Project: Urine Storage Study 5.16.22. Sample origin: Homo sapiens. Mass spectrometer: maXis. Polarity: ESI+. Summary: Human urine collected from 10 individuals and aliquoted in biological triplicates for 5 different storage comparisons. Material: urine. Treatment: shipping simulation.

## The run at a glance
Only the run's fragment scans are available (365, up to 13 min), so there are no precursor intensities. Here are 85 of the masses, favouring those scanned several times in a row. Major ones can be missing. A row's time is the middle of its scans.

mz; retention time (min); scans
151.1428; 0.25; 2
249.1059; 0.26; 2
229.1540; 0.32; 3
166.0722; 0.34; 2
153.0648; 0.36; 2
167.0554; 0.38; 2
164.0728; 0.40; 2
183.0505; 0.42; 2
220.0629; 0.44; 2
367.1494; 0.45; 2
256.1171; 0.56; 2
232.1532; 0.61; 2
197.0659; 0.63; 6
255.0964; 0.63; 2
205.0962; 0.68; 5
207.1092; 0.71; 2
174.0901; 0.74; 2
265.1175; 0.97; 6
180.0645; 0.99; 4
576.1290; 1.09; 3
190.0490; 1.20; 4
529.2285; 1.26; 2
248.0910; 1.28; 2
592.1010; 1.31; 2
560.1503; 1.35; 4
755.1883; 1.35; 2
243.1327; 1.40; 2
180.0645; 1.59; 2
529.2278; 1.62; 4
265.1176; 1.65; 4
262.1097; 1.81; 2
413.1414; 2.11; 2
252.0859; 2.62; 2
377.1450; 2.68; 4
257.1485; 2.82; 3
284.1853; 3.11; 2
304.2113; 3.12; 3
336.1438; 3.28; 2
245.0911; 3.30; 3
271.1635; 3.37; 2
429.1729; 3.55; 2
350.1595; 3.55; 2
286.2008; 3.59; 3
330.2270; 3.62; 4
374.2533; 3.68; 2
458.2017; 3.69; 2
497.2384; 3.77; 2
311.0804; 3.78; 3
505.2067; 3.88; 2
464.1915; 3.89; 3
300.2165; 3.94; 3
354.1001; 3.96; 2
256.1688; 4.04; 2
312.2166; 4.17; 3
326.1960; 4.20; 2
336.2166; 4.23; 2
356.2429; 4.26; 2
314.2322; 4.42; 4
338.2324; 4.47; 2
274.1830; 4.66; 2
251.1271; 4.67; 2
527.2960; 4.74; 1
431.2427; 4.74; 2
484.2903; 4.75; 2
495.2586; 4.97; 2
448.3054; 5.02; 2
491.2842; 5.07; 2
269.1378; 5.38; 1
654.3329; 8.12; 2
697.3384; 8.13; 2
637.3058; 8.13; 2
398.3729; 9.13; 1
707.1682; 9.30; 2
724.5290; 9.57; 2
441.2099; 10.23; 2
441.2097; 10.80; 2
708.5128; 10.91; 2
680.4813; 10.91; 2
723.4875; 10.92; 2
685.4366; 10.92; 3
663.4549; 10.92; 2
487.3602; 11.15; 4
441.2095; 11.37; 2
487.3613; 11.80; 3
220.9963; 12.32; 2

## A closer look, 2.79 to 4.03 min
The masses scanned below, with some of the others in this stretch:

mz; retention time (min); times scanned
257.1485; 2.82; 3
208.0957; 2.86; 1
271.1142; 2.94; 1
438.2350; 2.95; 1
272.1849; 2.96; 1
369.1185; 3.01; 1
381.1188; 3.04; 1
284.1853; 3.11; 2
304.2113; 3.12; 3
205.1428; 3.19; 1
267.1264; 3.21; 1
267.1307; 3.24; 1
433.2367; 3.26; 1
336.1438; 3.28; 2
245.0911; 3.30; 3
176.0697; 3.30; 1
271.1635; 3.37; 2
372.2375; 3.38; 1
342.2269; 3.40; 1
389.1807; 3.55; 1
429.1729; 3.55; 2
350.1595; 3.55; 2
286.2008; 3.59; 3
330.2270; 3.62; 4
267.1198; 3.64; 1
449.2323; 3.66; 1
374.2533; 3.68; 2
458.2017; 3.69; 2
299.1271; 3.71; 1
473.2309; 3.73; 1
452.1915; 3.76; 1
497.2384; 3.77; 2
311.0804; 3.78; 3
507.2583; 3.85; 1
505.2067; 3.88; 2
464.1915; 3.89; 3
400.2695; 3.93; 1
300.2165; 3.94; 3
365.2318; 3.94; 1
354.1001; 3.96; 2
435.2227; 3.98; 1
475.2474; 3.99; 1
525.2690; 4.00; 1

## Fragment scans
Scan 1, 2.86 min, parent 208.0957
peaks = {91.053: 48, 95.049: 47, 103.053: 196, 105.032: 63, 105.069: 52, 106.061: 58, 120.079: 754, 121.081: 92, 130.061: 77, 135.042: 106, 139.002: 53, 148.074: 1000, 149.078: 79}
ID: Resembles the [M+H]+ spectrum of 3-hydroxybutyroyl phenylalanine (CC(O)CC(=O)NC(Cc1ccccc1)C(=O)O, m/z 252.1230); the precursor differs by -C2H4O. (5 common, 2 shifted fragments) Ion C11H14NO3+, neutral C11H13NO3. The link is tentative.
Peaks:
  91.053 C7H7+ loss of C4H7NO3
  103.053 C8H7+ loss of C3H7NO3
  105.069 C8H9+ loss of C3H5NO3
  120.079 C8H10N+ loss of C3H4O3
  148.074 C9H10NO+ loss of C2H4O2

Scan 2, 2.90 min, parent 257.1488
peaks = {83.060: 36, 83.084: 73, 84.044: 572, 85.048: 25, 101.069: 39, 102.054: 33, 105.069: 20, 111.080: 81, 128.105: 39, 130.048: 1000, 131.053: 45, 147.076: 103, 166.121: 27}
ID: C12H21N2O4+; most likely C12H20N2O4 as [M+H]+. No structure assigned. Class: Carboxylic acids and derivatives.
Candidates for C12H20N2O4 [M+H]+, with the chance of each:
  N(2)-[(2E)-3-methylhex-2-enoyl]-glutamine, CCCC(C)=CC(=O)NC(CCC(N)=O)C(=O)O, p=17%
  5-amino-2-(hept-2-enoylamino)-5-oxopentanoic acid, CCCCC=CC(=O)NC(CCC(N)=O)C(=O)O (in silico), p=6%
  something else, p=77%
Peaks:
  83.084 C6H11+ loss of C6H10N2O4
  84.044 C4H6NO+ loss of C8H15NO3
  111.080 C7H11O+ loss of C5H10N2O3
  130.048 C5H8NO3+ loss of C7H13NO
  147.076 C5H11N2O3+ loss of C7H10O

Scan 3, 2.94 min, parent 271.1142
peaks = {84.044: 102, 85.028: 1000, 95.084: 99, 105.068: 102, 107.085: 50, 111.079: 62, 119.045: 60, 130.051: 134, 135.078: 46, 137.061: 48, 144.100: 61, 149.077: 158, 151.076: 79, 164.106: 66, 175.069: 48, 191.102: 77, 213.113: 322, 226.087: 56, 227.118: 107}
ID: Best ion formula, uncertain: C11H20NaO6+. This spectrum alone may not be enough to confirm it.
Peaks:
  85.028 C4H5O2+ loss of C7H15NaO4
  95.084 C7H11+ loss of C4H9NaO6
  105.068 C8H9+
  107.085 C8H11+
  111.079 C7H11O+ loss of C4H9NaO5
  119.045 C6H8NaO+ loss of C5H12O5
  135.078 C7H12NaO+ loss of C4H8O5
  191.102 C10H16NaO2+ loss of CH4O4

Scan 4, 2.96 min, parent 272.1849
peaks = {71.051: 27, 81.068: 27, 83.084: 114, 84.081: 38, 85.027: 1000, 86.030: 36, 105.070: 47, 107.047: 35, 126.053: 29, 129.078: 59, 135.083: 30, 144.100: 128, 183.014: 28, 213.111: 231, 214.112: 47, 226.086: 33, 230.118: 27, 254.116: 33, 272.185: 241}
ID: CAR 7:1, C14H25NO4, [M+H]+; acylcarnitine by its class-specific fragments. Double-bond position and branching are not determined.
Peaks:
  83.084 C6H11+ loss of C8H15NO4
  85.027 C4H5O2+ loss of C10H21NO2
  144.100 C7H14NO2+ loss of C7H12O2
  213.111 C11H17O4+ loss of C3H9N
  272.185 C14H26NO4+ (precursor)

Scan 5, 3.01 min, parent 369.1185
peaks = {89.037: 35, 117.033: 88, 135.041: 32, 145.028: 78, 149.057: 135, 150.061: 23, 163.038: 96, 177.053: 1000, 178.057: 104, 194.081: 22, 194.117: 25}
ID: [M+H]+ of C17H20O9; best candidate, uncertain: 3-O-Feruloylquinic acid, COc1cc(C=CC(=O)OC2CC(O)(C(=O)O)CC(O)C2O)ccc1O. Class: Organooxygen compounds.
Candidates for C17H20O9 [M+H]+, with the chance of each:
  3-O-Feruloylquinic acid, COc1cc(C=CC(=O)OC2CC(O)(C(=O)O)CC(O)C2O)ccc1O, p=67%
  COc1ccc(C=CC(=O)OC2CC(O)(C(=O)O)CC(O)C2O)cc1O, p=8%
  4-Feruloylquinic acid, COc1cc(C=CC(=O)OC2C(O)CC(O)(C(=O)O)CC2O)ccc1O, p=4%
  something else, p=21%
Peaks:
  117.033 C8H5O+
  145.028 C9H5O2+
  149.057 C9H9O2+
  163.038 C9H7O3+
  177.053 C10H9O3+ loss of C7H12O6

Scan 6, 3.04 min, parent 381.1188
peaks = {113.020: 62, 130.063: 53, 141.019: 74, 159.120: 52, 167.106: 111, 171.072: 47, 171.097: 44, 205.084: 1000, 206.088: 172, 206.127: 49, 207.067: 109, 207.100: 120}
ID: Best ion formula, uncertain: C18H21O9+.
Peaks:
  167.106 C10H15O2+
  205.084 C12H13O3+ loss of C6H8O6
  207.100 C12H15O3+ loss of C6H6O6

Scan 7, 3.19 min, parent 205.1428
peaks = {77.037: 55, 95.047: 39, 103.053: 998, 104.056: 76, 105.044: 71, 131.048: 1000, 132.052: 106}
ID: C10H21O4+; most likely C10H20O4 as [M+H]+. No structure assigned. Much of the strong signal is not assigned to this ion.

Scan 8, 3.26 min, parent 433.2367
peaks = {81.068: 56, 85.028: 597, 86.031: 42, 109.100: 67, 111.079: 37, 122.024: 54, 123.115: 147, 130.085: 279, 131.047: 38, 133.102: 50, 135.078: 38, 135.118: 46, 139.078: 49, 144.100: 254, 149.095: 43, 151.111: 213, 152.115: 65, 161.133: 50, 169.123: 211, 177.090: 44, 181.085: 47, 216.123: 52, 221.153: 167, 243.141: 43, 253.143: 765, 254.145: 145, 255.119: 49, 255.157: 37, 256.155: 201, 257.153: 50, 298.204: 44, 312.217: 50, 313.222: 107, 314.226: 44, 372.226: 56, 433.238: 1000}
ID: By mass alone: 109.100 C8H13+, 85.028 C4H5O2+.

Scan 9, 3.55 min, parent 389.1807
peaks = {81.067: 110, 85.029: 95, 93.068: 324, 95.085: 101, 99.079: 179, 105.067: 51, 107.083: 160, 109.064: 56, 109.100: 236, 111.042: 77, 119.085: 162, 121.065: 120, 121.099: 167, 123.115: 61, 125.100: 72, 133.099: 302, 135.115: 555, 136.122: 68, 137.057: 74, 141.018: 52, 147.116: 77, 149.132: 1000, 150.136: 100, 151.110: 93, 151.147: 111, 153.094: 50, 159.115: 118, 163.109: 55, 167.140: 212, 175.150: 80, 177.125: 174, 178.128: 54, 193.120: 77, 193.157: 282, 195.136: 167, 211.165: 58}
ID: Best ion formula, uncertain: C18H29O9+.
Peaks:
  85.029 C4H5O2+
  93.068 C7H9+
  95.085 C7H11+
  99.079 C6H11O+
  109.064 C7H9O+
  109.100 C8H13+
  111.042 C6H7O2+
  119.085 C9H11+
  121.099 C9H13+
  123.115 C9H15+
  133.099 C10H13+
  135.115 C10H15+
  137.057 C8H9O2+
  141.018 C6H5O4+
  147.116 C11H15+
  149.132 C11H17+
  151.110 C10H15O+
  151.147 C11H19+
  159.115 C12H15+
  163.109 C11H15O+
  177.125 C12H17O+
  193.120 C12H17O2+ loss of C6H12O7
  193.157 C13H21O+ loss of C5H8O8
  195.136 C12H19O2+ loss of C6H10O7

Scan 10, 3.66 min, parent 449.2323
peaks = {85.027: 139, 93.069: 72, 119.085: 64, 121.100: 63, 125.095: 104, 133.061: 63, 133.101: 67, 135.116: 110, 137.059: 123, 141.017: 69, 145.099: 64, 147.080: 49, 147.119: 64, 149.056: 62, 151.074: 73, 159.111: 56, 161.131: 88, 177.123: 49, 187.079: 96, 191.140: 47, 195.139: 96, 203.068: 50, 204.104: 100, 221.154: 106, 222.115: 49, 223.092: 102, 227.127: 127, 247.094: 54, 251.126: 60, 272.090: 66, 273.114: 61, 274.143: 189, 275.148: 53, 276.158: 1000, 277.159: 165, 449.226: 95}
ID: By mass alone: 135.116 C10H15+, 133.101 C10H13+, 121.100 C9H13+, 119.085 C9H11+, 93.069 C7H9+.

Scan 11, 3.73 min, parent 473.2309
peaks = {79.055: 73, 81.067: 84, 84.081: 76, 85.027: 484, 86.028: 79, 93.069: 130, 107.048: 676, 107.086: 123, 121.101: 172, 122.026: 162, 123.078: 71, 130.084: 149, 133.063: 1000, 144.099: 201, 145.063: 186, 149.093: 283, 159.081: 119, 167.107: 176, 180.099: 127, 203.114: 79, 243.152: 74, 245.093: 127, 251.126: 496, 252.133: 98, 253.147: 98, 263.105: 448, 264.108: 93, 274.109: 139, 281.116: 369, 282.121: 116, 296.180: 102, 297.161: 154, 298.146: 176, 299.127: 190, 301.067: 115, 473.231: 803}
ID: By mass alone: 121.101 C9H13+, 107.086 C8H11+, 93.069 C7H9+, 84.081 C5H10N+.

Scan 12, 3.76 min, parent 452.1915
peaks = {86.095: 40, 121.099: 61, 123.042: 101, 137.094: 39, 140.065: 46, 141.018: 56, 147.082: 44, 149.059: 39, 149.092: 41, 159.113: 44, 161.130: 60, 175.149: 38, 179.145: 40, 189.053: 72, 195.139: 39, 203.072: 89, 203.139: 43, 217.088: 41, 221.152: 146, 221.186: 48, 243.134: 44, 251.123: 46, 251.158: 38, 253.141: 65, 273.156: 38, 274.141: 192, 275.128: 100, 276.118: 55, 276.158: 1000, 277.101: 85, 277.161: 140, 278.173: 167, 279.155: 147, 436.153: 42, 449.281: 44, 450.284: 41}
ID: C22H30NO9+; most likely C22H29NO9 as [M+H]+. No structure assigned. A better scan would help confirm this.
Peaks:
  86.095 C5H12N+
  121.099 C9H13+
  123.042 C7H7O2+
  141.018 C6H5O4+
  161.130 C12H17+
  189.053 C11H9O3+
  221.152 C14H21O2+
  243.134 C16H19O2+
  253.141 C14H21O4+ loss of C8H9NO5
  274.141 C16H20NO3+ loss of C6H10O6
  276.158 C16H22NO3+ loss of C6H8O6
  278.173 C16H24NO3+ loss of C6H6O6
  279.155 C16H23O4+ loss of C6H7NO5
  436.153 C21H26NO9+ loss of CH4

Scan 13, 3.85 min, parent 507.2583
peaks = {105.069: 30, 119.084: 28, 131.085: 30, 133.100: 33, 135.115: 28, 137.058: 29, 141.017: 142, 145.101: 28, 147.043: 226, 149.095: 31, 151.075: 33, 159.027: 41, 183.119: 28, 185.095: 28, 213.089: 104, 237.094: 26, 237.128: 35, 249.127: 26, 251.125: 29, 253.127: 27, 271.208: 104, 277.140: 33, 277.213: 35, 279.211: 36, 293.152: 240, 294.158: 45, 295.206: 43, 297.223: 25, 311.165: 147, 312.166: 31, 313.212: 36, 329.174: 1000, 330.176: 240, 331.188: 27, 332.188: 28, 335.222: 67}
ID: Best ion formula, uncertain: C27H39O9+.
Peaks:
  141.017 C6H5O4+
  147.043 C9H7O2+
  159.027 C6H7O5+
  213.089 C14H13O2+
  295.206 C21H27O+
  311.165 C13H27O8+ loss of C14H12O
  329.174 C20H25O4+ loss of C7H14O5

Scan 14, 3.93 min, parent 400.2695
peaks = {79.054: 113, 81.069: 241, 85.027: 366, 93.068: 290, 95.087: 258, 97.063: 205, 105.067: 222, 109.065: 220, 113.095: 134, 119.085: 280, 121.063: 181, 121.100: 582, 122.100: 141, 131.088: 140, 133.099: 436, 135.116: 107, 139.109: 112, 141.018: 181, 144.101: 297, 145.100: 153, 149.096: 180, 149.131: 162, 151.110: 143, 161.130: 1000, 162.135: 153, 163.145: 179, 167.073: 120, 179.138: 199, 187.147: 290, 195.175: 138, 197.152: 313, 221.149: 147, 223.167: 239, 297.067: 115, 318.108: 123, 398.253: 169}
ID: A weak lead: CAR 14:2;O2, C21H37NO6, [M+H]+.
Peaks:
  79.054 C6H7+
  81.069 C6H9+
  85.027 C4H5O2+
  93.068 C7H9+
  97.063 C6H9O+
  109.065 C7H9O+
  113.095 C7H13O+
  119.085 C9H11+
  121.063 C8H9O+
  121.100 C9H13+
  133.099 C10H13+
  135.116 C10H15+
  141.018 C6H5O4+
  144.101 C7H14NO2+
  145.100 C11H13+
  149.096 C10H13O+
  149.131 C11H17+
  151.110 C10H15O+
  161.130 C12H17+
  163.145 C12H19+
  187.147 C14H19+
  197.152 C12H21O2+
  223.167 C14H23O2+ loss of C7H15NO4

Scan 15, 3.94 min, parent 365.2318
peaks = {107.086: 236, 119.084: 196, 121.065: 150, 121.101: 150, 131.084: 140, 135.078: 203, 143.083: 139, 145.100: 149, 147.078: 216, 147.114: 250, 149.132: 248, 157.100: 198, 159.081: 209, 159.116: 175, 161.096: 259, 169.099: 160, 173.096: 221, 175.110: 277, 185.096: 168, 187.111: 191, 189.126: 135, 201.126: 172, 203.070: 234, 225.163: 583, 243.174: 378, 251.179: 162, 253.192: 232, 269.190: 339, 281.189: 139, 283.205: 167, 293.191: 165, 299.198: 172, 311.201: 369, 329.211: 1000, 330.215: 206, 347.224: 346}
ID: Tentatively Tetrahydrocortisone, CC12CCC(O)CC1CCC1C2C(=O)CC2(C)C1CCC2(O)C(=O)CO or a related isomer (C21H32O5, [M+H]+). Class: Steroids and steroid derivatives.
Candidates for C21H32O5 [M+H]+, with the chance of each:
  Tetrahydrocortisone, CC12CCC(O)CC1CCC1C2C(=O)CC2(C)C1CCC2(O)C(=O)CO, p=42%
  18-Hydroxy-11-dehydrotetrahydrocorticosterone, CC12CCC(O)CC1CCC1C2C(=O)CC2(CO)C(C(=O)CO)CCC12, p=9%
  CC12C=CC(=O)CC1CCC1C2CCC2(C)C1C(O)CC2(O)C(O)CO, p=4%
  CC12C(=CC(=O)CC1O)CCC1C2CCC2(C)C1CCC2(O)C(O)CO, p=4%
  something else, p=41%
Peaks:
  107.086 C8H11+
  119.084 C9H11+
  121.065 C8H9O+
  121.101 C9H13+
  131.084 C10H11+
  143.083 C11H11+
  145.100 C11H13+
  147.078 C10H11O+
  149.132 C11H17+
  157.100 C12H13+
  159.081 C11H11O+
  159.116 C12H15+
  161.096 C11H13O+
  169.099 C13H13+
  173.096 C12H13O+ loss of C9H20O4
  175.110 C12H15O+ loss of C9H18O4
  187.111 C13H15O+ loss of C8H18O4
  189.126 C13H17O+ loss of C8H16O4
  201.126 C14H17O+ loss of C7H16O4
  243.174 C17H23O+ loss of C4H10O4
  251.179 C19H23+
  253.192 C19H25+
  269.190 C19H25O+
  281.189 C20H25O+
  283.205 C20H27O+
  299.198 C20H27O2+
  311.201 C21H27O2+ loss of 3 H2O
  329.211 C21H29O3+ loss of 2 H2O

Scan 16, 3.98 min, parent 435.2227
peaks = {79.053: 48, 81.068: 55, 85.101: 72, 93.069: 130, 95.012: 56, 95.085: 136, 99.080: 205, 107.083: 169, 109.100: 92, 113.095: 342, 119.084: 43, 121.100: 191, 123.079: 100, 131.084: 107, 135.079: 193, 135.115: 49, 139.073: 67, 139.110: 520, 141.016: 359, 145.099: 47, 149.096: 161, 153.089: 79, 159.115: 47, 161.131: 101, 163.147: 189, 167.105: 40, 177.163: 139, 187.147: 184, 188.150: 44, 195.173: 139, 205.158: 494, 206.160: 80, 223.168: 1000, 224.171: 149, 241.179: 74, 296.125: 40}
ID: C20H35O10+; most likely C20H34O10 as [M+H]+. No structure assigned. Class: Fatty Acyls.
Peaks:
  79.053 C6H7+
  85.101 C6H13+
  93.069 C7H9+
  95.012 C5H3O2+
  95.085 C7H11+
  99.080 C6H11O+
  107.083 C8H11+
  109.100 C8H13+
  113.095 C7H13O+
  119.084 C9H11+
  121.100 C9H13+
  123.079 C8H11O+
  131.084 C10H11+
  135.079 C9H11O+
  135.115 C10H15+
  139.110 C9H15O+
  141.016 C6H5O4+
  145.099 C11H13+
  149.096 C10H13O+
  153.089 C9H13O2+
  159.115 C12H15+
  161.131 C12H17+
  163.147 C12H19+
  177.163 C13H21+
  187.147 C14H19+
  195.173 C13H23O+
  205.158 C14H21O+
  223.168 C14H23O2+
  241.179 C14H25O3+ loss of C6H10O7

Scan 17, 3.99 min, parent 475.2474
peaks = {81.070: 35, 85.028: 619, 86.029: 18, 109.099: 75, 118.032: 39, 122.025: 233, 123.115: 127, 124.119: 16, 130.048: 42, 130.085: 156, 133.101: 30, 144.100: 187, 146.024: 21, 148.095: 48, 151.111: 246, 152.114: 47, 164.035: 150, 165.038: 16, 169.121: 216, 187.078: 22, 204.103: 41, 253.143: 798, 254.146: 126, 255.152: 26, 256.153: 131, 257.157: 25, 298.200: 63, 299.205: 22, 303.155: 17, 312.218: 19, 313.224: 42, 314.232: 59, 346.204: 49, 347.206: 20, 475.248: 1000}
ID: C22H39N2O7S+; most likely C22H38N2O7S as [M+H]+. No structure assigned.
Candidates for C22H38N2O7S [M+H]+, with the chance of each:
  CCCCCC=CC(CC(=O)OC(CC(=O)[O-])C[N+](C)(C)C)SCC(NC(C)=O)C(=O)O (in silico), p=17%
  something else, p=83%
Peaks:
  81.070 C6H9+
  85.028 C4H5O2+
  109.099 C8H13+
  118.032 C4H8NOS+
  122.025 C3H8NO2S+
  123.115 C9H15+
  130.048 C5H8NO3+
  130.085 C6H12NO2+
  144.100 C7H14NO2+
  148.095 C6H14NO3+
  151.111 C10H15O+
  164.035 C5H10NO3S+
  169.121 C10H17O2+
  204.103 C9H18NO2S+
  256.153 C13H22NO4+
  298.200 C16H28NO4+ loss of C6H11NO3S
  313.224 C20H29N2O+
  346.204 C17H32NO4S+ loss of C5H7NO3
  475.248 C22H39N2O7S+ (precursor)

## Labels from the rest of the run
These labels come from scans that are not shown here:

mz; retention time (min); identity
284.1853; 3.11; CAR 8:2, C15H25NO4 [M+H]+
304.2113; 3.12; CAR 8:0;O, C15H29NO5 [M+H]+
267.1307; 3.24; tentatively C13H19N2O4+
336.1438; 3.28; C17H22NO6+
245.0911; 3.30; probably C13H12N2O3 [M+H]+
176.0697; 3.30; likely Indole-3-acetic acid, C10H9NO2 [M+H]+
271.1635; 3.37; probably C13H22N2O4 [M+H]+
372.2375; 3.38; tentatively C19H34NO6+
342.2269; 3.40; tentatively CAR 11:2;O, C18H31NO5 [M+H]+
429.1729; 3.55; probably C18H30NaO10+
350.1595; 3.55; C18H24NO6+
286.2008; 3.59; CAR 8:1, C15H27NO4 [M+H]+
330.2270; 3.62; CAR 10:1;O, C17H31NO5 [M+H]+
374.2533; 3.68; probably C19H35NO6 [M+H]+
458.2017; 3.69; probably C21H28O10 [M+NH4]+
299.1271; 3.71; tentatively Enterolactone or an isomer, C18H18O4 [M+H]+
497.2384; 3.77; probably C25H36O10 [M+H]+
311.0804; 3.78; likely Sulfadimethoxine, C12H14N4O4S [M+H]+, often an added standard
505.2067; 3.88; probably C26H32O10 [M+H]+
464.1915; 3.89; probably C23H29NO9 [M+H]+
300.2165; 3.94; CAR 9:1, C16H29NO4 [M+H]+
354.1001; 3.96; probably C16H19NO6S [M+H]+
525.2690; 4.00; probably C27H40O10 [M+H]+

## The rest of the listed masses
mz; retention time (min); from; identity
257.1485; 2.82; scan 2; probably C12H20N2O4 [M+H]+
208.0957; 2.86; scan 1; probably C11H13NO3 [M+H]+
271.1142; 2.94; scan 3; tentatively C11H20NaO6+
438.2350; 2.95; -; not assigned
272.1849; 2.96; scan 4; CAR 7:1, C14H25NO4 [M+H]+
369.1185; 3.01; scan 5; tentatively 3-O-Feruloylquinic acid, C17H20O9 [M+H]+
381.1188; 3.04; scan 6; tentatively C18H21O9+
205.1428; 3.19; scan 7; probably C10H20O4 [M+H]+ (the spectrum may be mixed)
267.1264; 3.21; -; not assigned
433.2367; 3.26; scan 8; not assigned
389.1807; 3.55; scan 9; tentatively C18H29O9+
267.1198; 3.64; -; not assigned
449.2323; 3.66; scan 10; not assigned
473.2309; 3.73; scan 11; not assigned
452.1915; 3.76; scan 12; probably C22H29NO9 [M+H]+
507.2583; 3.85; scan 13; tentatively C27H39O9+
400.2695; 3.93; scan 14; tentatively CAR 14:2;O2, C21H37NO6 [M+H]+
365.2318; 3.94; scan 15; tentatively Tetrahydrocortisone or an isomer, C21H32O5 [M+H]+
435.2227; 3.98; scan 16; probably C20H34O10 [M+H]+
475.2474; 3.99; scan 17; probably C22H38N2O7S [M+H]+